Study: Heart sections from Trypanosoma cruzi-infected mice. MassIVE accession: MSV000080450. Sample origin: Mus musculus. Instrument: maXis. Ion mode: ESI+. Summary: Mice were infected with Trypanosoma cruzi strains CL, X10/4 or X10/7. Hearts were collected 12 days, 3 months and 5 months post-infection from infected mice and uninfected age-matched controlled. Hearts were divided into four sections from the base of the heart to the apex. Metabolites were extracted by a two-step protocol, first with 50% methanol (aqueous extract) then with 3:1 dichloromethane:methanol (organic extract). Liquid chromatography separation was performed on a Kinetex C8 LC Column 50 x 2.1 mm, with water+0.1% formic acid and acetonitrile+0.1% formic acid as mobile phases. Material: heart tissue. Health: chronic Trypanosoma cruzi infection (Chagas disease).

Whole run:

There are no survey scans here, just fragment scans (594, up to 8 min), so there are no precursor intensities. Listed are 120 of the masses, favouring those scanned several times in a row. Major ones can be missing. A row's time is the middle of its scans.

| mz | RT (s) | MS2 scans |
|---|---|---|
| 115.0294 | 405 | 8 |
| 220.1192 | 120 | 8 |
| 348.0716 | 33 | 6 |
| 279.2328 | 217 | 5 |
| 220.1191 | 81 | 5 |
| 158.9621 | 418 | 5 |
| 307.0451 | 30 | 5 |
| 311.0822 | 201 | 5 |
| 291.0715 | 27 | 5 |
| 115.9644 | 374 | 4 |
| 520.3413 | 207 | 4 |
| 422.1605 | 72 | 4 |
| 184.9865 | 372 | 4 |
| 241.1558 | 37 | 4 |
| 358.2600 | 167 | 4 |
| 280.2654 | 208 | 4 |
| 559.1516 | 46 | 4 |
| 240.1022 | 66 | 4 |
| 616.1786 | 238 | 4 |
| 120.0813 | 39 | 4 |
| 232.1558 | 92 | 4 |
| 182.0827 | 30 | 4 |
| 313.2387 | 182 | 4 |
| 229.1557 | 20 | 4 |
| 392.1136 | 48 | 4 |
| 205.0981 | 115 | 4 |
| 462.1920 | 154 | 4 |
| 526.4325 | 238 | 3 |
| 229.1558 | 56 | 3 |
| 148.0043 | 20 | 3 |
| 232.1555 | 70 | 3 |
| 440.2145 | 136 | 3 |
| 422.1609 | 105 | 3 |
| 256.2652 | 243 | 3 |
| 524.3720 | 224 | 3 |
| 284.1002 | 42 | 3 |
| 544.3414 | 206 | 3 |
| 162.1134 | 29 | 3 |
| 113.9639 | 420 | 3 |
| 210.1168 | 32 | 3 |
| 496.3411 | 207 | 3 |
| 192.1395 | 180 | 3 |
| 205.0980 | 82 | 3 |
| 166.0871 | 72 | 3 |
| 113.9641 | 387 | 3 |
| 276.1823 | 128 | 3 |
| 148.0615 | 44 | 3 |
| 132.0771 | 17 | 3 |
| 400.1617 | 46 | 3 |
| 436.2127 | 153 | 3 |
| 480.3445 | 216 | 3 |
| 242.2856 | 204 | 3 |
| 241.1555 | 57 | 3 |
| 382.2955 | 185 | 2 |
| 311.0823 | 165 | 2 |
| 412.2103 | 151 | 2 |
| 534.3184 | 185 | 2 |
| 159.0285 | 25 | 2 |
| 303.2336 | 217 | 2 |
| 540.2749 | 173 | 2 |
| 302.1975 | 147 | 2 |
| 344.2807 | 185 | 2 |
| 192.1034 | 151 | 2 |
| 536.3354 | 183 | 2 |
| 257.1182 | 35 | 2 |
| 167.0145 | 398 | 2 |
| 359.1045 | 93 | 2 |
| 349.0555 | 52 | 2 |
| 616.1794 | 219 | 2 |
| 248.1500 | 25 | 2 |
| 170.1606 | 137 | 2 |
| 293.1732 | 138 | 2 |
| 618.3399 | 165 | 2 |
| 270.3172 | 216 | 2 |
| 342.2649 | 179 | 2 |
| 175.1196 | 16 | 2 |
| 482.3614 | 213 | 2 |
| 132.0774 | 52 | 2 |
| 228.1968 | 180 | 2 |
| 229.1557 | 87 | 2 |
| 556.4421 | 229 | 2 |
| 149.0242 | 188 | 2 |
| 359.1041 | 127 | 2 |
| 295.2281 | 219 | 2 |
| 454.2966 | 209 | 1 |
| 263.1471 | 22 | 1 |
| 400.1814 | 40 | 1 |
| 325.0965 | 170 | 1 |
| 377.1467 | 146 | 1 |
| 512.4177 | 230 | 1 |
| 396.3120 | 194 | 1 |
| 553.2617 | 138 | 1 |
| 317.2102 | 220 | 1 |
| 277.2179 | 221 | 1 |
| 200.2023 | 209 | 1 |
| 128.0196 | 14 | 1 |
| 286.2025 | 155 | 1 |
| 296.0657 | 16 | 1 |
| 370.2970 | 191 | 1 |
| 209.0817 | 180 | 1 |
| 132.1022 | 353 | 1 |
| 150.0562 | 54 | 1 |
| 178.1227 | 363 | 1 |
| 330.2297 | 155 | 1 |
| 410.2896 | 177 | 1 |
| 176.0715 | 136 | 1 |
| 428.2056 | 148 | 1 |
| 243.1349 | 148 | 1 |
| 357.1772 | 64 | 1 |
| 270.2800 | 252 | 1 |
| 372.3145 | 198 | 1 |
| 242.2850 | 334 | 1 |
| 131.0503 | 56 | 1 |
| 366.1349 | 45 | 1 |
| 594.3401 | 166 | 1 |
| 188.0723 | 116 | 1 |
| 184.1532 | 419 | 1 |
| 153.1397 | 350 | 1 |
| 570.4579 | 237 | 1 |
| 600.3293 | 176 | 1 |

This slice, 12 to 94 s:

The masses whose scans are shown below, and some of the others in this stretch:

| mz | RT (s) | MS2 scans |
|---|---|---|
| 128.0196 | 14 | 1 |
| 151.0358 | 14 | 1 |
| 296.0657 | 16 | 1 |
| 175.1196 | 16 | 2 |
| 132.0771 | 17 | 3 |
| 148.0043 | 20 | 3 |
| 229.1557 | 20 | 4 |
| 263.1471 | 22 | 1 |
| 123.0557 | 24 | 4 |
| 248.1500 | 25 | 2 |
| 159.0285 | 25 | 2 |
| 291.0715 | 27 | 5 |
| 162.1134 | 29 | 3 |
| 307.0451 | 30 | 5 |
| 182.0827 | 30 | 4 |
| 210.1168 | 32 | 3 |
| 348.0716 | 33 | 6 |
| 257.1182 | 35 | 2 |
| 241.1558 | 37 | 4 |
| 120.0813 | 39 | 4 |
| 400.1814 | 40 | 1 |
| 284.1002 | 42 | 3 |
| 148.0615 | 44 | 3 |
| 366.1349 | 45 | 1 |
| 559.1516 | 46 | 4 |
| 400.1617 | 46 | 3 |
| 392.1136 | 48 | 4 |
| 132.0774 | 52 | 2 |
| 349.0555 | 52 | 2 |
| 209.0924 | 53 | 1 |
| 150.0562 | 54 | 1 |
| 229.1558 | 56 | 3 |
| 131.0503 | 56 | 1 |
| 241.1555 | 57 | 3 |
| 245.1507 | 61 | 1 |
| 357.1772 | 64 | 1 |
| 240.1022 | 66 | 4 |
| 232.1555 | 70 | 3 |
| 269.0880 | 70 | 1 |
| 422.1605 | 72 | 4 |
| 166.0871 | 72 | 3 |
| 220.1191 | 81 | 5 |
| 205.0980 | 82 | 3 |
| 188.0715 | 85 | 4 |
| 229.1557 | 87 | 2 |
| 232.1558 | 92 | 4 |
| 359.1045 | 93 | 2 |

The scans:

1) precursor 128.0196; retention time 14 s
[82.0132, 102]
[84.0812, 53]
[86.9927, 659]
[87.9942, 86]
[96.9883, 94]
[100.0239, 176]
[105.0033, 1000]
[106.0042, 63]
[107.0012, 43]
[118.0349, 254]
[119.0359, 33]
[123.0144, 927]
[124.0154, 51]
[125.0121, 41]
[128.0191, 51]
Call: Likely magnesium adduct ion: MgC3H6NO3+.

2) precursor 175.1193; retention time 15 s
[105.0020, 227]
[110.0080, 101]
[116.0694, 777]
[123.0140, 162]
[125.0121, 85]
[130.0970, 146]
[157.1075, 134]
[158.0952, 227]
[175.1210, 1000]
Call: Tentatively Arginine, NC(N)=NCCCC(N)C(=O)O (C6H14N4O2, [M+H]+). This scan alone may not settle the call.
Peaks: 175.1210 = C6H15N4O2+ precursor | 157.1075 = C6H13N4O+ loss of H2O | 130.0970 = C5H12N3O+ loss of CH3NO
Ranked candidates for C6H14N4O2 [M+H]+: Arginine, NC(N)=NCCCC(N)C(=O)O: 0.58 | 3-amino-5-(diaminomethylideneamino)pentanoic acid, N=C(N)NCCC(N)CC(=O)O: 0.03 | something else: 0.39

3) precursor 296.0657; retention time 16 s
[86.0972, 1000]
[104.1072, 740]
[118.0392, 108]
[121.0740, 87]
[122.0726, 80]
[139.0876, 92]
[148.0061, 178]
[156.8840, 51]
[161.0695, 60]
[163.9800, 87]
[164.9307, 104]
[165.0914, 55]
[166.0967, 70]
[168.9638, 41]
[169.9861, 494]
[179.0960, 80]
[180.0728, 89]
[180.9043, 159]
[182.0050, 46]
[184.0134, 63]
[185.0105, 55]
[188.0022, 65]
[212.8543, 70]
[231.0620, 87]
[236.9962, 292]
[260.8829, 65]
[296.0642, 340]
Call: Tentatively Glycero-3-phosphocholine, C[N+](C)(C)CCOP(=O)([O-])OCC(O)CO (C8H20NO6P, [M+K]+). This scan alone may not settle the call.
Peaks: 296.0642 = C8H20KNO6P+ precursor | 104.1072 = C5H14NO+ | 86.0972 = C5H12N+
Ranked candidates for C8H20NO6P [M+K]+: Glycero-3-phosphocholine, C[N+](C)(C)CCOP(=O)([O-])OCC(O)CO: 0.51 | something else: 0.49

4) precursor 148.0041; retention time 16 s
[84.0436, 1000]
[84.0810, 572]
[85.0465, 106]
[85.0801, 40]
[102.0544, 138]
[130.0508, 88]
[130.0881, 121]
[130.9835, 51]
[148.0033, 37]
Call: [M+Na]+ of C2H7NO3S, probably Taurine, NCCS(=O)(=O)O. This ion alone may not settle the call.
Peaks: 148.0033 = C2H7NNaO3S+ precursor | 84.0436 = C2H7NNaO+ loss of O2S

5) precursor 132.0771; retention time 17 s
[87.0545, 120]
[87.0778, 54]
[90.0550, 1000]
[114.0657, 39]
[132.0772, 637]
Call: [M+H]+ of C4H9N3O2, probably Creatine, CN(CC(=O)O)C(=N)N.
Peaks: 132.0772 = C4H10N3O2+ precursor | 90.0550 = C3H8NO2+ loss of CH2N2 | 87.0545 = C3H7N2O+ loss of CH3NO
Ranked candidates for C4H9N3O2 [M+H]+: Creatine, CN(CC(=O)O)C(=N)N: 0.86 | something else: 0.14

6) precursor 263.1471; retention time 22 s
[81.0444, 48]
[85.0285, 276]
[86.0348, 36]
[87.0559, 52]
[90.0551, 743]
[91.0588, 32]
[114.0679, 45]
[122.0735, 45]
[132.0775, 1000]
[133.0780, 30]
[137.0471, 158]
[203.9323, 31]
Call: Composition C8H19N6O4+; not identified further.
Peaks: 132.0775 = C4H10N3O2+ | 90.0551 = C3H8NO2+ | 87.0559 = C3H7N2O+ | 85.0285 = C4H5O2+ | 81.0444 = C4H5N2+

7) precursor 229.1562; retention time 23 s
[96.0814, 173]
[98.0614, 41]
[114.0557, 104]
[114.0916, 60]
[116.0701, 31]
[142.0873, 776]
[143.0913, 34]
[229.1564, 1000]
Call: Tentatively Tmap, CC(C(=O)N1CCCC1C(=O)[O-])[N+](C)(C)C (C11H21N2O3, [M]+).
Peaks: 229.1564 = C11H21N2O3+ precursor | 142.0873 = C7H12NO2+ loss of C4H9NO | 114.0916 = C6H12NO+ | 114.0557 = C5H8NO2+ | 98.0614 = C5H8NO+ | 96.0814 = C6H10N+
Ranked candidates: Tmap, CC(C(=O)N1CCCC1C(=O)[O-])[N+](C)(C)C as [M]+: 0.69 | C[N+](C)(C)CCC(=O)N1CCCC1C(=O)O as [M]+ (in silico): 0.03 | something else: 0.28

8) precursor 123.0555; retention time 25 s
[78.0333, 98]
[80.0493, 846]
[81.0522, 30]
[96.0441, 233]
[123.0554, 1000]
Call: Composition C6H7N2O+; not identified further.
Peaks: 123.0554 = C6H7N2O+ precursor | 96.0441 = C5H6NO+ loss of HCN | 80.0493 = C5H6N+ loss of HNCO | 78.0333 = C5H4N+ loss of CH3NO

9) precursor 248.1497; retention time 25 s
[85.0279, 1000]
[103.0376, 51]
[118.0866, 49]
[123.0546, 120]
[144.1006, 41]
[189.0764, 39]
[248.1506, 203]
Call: CAR 4:0;O, C11H21NO5, [M+H]+; acylcarnitine by its class-specific fragments.
Peaks: 248.1506 = C11H22NO5+ precursor | 144.1006 = C7H14NO2+ | 118.0866 = C5H12NO2+ | 103.0376 = C4H7O3+ | 85.0279 = C4H5O2+

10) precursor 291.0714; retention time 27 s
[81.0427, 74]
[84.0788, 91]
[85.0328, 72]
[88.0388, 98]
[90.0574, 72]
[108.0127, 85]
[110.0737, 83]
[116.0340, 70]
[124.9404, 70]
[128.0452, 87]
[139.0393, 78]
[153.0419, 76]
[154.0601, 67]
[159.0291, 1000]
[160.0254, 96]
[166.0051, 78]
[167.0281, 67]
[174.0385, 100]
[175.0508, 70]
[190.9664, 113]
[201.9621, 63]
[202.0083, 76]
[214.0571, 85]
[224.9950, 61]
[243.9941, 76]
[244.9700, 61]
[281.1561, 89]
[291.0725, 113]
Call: Tentatively Inosine, O=c1nc[nH]c2c1ncn2C1OC(CO)C(O)C1O (C10H12N4O5, [M+Na]+). This scan alone may not settle the call.
Peaks: 291.0725 = C10H12N4NaO5+ precursor | 175.0508 = C9H7N2O2+ | 160.0254 = C5H6NO5+ | 139.0393 = C7H7O3+ | 128.0452 = C4H6N3O2+ | 116.0340 = C4H6NO3+ | 88.0388 = C3H6NO2+ | 81.0427 = C2H6N2Na+
Ranked candidates for C10H12N4O5 [M+Na]+: Inosine, O=c1nc[nH]c2c1ncn2C1OC(CO)C(O)C1O: 0.69 | Allopurinol riboside, OCC1OC(n2ncc3c(O)ncnc32)C(O)C1O: 0.04 | something else: 0.27

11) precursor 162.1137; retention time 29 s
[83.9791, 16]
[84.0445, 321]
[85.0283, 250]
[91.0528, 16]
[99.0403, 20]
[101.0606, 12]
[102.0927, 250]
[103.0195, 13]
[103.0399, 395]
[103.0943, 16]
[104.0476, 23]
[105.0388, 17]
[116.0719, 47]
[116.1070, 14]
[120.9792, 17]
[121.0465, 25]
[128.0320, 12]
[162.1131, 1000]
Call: Composition C7H16NO3+; not identified further. This scan alone may not settle the call.
Peaks: 162.1131 = C7H16NO3+ precursor | 116.0719 = C5H10NO2+ loss of C2H6O | 103.0399 = C4H7O3+ loss of C3H9N | 102.0927 = C5H12NO+ loss of C2H4O2 | 85.0283 = C4H5O2+ | 84.0445 = C4H6NO+

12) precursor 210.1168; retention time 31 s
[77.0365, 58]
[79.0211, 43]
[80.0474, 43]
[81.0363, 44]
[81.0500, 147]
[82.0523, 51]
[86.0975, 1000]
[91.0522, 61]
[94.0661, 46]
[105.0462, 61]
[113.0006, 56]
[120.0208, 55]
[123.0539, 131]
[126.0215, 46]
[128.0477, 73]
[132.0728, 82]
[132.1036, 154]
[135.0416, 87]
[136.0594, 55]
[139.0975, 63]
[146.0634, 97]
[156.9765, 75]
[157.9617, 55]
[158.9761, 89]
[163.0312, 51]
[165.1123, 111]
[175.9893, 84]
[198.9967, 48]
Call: Small ions: 132.1036 C6H14NO2+, 86.0975 C5H12N+. Often a marker: 86.0975 (leucine or isoleucine immonium); isomers are possible. No formula scored well. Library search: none.

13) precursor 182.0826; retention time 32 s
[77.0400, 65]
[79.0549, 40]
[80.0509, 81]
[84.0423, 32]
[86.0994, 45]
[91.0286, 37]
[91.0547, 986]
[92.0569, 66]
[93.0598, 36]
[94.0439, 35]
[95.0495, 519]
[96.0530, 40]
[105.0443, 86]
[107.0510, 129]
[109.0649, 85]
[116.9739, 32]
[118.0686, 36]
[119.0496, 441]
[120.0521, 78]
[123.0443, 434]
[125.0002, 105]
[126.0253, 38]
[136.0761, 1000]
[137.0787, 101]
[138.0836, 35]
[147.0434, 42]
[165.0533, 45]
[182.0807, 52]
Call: Level 2: Tyrosine | C9H11NO3 | [M+H]+ | NC(Cc1ccc(O)cc1)C(=O)O The isomer 3-Hydroxyphenylalanine (NC(Cc1cccc(O)c1)C(=O)O) fits about as well.
Peaks: 182.0807 = C9H12NO3+ precursor | 165.0533 = C9H9O3+ loss of NH3 | 147.0434 = C9H7O2+ loss of H2O + NH3 | 136.0761 = C8H10NO+ loss of CH2O2 | 123.0443 = C7H7O2+ loss of C2H5NO | 119.0496 = C8H7O+ loss of CH5NO2 | 109.0649 = C7H9O+ loss of C2H3NO2 | 107.0510 = C7H7O+ loss of C2H5NO2 | 95.0495 = C6H7O+ loss of C3H5NO2 | 91.0547 = C7H7+ loss of C2H5NO3 | 77.0400 = C6H5+

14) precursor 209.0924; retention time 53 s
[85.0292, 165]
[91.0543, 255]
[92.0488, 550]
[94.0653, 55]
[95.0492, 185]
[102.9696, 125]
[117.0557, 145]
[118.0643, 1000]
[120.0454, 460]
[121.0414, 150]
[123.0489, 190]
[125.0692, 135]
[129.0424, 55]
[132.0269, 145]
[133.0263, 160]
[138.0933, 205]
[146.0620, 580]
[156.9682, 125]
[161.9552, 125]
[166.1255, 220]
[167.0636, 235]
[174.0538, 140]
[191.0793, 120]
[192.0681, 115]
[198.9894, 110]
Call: Ion C10H13N2O3+, likely [M+H]+ of C10H12N2O3; structure open.
Peaks: 174.0538 = C10H8NO2+ loss of H2O + NH3 | 138.0933 = C8H12NO+ loss of C2HNO2 | 121.0414 = C6H5N2O+ loss of C4H8O2 | 120.0454 = C7H6NO+ loss of C3H7NO2 | 118.0643 = C8H8N+ loss of C2H5NO3 | 117.0557 = C5H9O3+ loss of C5H4N2 | 95.0492 = C6H7O+ | 94.0653 = C6H8N+ | 92.0488 = C6H6N+ | 91.0543 = C7H7+ | 85.0292 = C4H5O2+

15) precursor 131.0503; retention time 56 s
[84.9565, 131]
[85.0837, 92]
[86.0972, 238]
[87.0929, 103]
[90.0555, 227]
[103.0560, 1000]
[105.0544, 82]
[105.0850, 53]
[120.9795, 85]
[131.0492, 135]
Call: Mass differences fit CO to 103.0560. No formula scored well. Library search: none.

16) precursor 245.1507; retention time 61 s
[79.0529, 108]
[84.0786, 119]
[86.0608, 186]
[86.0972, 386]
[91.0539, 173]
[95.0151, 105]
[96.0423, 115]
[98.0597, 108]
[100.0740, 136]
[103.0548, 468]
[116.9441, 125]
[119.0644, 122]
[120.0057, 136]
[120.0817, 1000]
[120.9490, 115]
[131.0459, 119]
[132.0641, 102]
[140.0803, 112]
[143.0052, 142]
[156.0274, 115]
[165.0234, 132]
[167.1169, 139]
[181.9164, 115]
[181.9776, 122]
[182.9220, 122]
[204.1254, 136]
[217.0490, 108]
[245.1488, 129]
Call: Composition C11H21N2O4+; not identified further. Likely class: Carboxylic acids and derivatives. This scan alone may not settle the call.
Peaks: 245.1488 = C11H21N2O4+ precursor | 204.1254 = C9H18NO4+ loss of C2H3N | 167.1169 = C9H15N2O+ loss of C2H6O3 | 131.0459 = C4H7N2O3+ | 120.0817 = C8H10N+ | 103.0548 = C8H7+ | 98.0597 = C5H8NO+ | 91.0539 = C7H7+ | 86.0972 = C5H12N+ | 86.0608 = C4H8NO+ | 79.0529 = C6H7+

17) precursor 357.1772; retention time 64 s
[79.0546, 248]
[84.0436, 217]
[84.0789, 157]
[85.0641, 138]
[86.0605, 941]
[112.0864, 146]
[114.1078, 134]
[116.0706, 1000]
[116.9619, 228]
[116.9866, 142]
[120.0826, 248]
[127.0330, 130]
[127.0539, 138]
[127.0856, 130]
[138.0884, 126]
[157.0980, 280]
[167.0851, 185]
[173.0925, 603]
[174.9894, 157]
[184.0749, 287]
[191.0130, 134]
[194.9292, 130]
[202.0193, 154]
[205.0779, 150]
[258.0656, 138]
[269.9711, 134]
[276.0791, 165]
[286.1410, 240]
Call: Best ion formula, uncertain: C15H25N4O6+. This spectrum alone may not be enough to confirm it.
Peaks: 286.1410 = C12H20N3O5+ loss of C3H5NO | 173.0925 = C7H13N2O3+ | 167.0851 = C13H11+ | 157.0980 = C7H13N2O2+ | 138.0884 = C3H12N3O3+ | 127.0856 = C6H11N2O+ | 127.0539 = C10H7+ | 120.0826 = C8H10N+ | 116.0706 = C5H10NO2+ | 112.0864 = C5H10N3+ | 86.0605 = C4H8NO+ | 85.0641 = C5H9O+ | 84.0436 = C4H6NO+ | 79.0546 = C6H7+
Ranked candidates for C15H24N4O6 [M+H]+: CC(NC(=O)C1CCCN1C(=O)CNC(=O)C1CC(O)CN1)C(=O)O (in silico): 0.10 | something else: 0.90

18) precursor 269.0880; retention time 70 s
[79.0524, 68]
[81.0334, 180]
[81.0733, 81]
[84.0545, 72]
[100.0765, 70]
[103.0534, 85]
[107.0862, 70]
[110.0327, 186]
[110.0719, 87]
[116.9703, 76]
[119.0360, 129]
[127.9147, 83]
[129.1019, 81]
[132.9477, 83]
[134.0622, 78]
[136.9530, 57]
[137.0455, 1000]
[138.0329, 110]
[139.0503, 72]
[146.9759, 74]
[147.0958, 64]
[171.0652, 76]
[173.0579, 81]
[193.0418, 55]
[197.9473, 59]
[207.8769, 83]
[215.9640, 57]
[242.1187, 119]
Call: Ion C10H13N4O5+, likely [M+H]+ of C10H12N4O5; structure open.
Peaks: 137.0455 = C5H5N4O+ | 119.0360 = C5H3N4+ | 110.0719 = C5H8N3+ | 107.0862 = C8H11+ | 103.0534 = C8H7+ | 100.0765 = C5H10NO+ | 84.0545 = C3H6N3+ | 81.0334 = C5H5O+
Ranked candidates for C10H12N4O5 [M+H]+: Inosine, O=c1nc[nH]c2c1ncn2C1OC(CO)C(O)C1O: 0.17 | Allopurinol riboside, OCC1OC(n2ncc3c(O)ncnc32)C(O)C1O: 0.10 | something else: 0.73

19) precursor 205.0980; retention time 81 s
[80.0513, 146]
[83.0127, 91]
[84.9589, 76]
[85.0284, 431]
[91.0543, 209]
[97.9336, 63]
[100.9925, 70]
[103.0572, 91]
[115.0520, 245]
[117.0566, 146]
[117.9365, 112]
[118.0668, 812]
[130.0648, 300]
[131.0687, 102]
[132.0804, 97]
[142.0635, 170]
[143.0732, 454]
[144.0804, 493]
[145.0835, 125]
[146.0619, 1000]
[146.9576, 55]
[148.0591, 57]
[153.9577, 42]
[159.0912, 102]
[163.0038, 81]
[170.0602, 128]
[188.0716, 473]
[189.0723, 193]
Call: Formula C11H12N2O2, ion [M+H]+. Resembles Tryptophan (NC(Cc1c[nH]c2ccccc12)C(=O)O) but not peak for peak; possibly an isomer.
Peaks: 188.0716 = C11H10NO2+ loss of NH3 | 170.0602 = C11H8NO+ loss of H2O + NH3 | 159.0912 = C10H11N2+ loss of CH2O2 | 146.0619 = C9H8NO+ loss of C2H5NO | 144.0804 = C10H10N+ loss of CH3NO2 | 132.0804 = C9H10N+ loss of C2H3NO2 | 130.0648 = C9H8N+ loss of C2H5NO2 | 118.0668 = C8H8N+ loss of C3H5NO2 | 115.0520 = C4H7N2O2+ loss of C7H6 | 91.0543 = C7H7+

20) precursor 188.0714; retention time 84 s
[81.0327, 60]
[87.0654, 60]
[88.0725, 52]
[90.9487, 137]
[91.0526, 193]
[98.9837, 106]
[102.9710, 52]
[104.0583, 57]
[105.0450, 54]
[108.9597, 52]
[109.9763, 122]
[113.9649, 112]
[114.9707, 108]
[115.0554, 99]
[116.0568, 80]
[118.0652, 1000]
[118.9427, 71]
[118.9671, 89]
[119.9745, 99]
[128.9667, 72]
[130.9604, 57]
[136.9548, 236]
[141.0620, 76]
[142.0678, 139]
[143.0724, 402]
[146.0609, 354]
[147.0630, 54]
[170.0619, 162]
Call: Elutes with scan 19, and the two masses fit one molecule, C11H12N2O2, as [M+H]+ there and [M+H-NH3]+ here. So this ion is probably C11H10NO2+.
Peaks: 170.0619 = C11H8NO+ loss of H2O | 146.0609 = C9H8NO+ loss of C2H2O | 118.0652 = C8H8N+ loss of C3H2O2 | 115.0554 = C9H7+ loss of C2H3NO2 | 81.0327 = C5H5O+

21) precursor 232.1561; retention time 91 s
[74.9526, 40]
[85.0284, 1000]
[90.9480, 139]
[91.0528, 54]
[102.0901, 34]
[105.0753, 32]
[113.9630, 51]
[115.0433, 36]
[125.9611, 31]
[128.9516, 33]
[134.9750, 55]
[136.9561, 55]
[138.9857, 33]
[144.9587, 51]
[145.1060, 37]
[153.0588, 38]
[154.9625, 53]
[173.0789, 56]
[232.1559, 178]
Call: Level 3: CAR 4:0 | C11H21NO4 | [M+H]+.
Peaks: 232.1559 = C11H22NO4+ precursor | 91.0528 = C7H7+ | 85.0284 = C4H5O2+

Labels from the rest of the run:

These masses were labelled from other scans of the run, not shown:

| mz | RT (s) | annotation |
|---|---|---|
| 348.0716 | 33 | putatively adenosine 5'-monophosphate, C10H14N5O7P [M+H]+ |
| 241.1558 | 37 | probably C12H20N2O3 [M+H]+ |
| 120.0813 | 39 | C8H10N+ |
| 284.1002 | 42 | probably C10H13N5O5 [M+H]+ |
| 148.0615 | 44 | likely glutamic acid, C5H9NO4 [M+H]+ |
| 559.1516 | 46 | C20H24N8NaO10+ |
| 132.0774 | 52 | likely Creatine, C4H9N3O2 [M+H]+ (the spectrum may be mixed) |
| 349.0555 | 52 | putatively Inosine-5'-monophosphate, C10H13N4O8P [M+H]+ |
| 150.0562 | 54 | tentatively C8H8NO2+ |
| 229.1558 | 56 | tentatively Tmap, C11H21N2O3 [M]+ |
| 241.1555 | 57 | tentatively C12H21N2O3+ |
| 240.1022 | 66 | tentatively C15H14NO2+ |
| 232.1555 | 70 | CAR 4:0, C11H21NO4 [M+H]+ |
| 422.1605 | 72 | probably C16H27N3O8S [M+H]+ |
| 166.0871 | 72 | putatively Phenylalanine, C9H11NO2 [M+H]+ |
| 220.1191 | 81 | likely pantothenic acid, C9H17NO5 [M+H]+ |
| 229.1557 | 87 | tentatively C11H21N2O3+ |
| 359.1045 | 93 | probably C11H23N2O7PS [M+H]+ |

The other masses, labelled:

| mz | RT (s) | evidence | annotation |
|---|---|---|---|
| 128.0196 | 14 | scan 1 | probably a magnesium adduct ion |
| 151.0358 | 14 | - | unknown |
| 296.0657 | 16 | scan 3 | tentatively Glycero-3-phosphocholine, C8H20NO6P [M+K]+ |
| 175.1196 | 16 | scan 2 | tentatively Arginine, C6H14N4O2 [M+H]+ |
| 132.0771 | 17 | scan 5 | likely Creatine, C4H9N3O2 [M+H]+ |
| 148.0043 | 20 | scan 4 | likely Taurine, C2H7NO3S [M+Na]+ |
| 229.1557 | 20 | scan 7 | tentatively Tmap, C11H21N2O3 [M]+ |
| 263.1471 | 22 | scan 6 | C8H19N6O4+ |
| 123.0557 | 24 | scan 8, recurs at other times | C6H7N2O+ (perhaps background, or a peak's tail) |
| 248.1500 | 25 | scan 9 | CAR 4:0;O, C11H21NO5 [M+H]+ |
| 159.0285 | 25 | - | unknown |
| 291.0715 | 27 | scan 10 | tentatively Inosine, C10H12N4O5 [M+Na]+ |
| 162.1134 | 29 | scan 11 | probably C7H16NO3+ |
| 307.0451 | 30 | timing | probably [M+K]+ of the molecule that gives 291.0715 (tentatively Inosine) |
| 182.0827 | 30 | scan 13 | putatively Tyrosine or an isomer, C9H11NO3 [M+H]+ |
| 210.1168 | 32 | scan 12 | unknown |
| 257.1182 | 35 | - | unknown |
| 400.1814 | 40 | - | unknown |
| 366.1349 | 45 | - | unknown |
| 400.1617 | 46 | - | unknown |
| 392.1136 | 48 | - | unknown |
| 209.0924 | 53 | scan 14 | probably C10H12N2O3 [M+H]+ |
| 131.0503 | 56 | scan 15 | unknown |
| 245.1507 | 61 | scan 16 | probably C11H21N2O4+ |
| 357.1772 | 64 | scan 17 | tentatively C15H25N4O6+ |
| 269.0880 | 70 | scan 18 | probably C10H12N4O5 [M+H]+ |
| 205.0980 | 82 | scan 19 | tentatively Tryptophan or an isomer, C11H12N2O2 [M+H]+ |
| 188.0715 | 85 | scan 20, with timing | probably [M+H-NH3]+ of the molecule that gives 205.0980 (tentatively Tryptophan or an isomer) |
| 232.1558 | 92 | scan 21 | CAR 4:0, C11H21NO4 [M+H]+ |

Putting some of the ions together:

- At 27 s, 2 masses probably come from one molecule, tentatively Inosine (C10H12N4O5): 291.0715 [M+Na]+ and 307.0451 [M+K]+.
- At 82 s, 2 masses probably come from one molecule, tentatively Tryptophan or an isomer (C11H12N2O2): 205.0980 [M+H]+ and 188.0715 [M+H-NH3]+.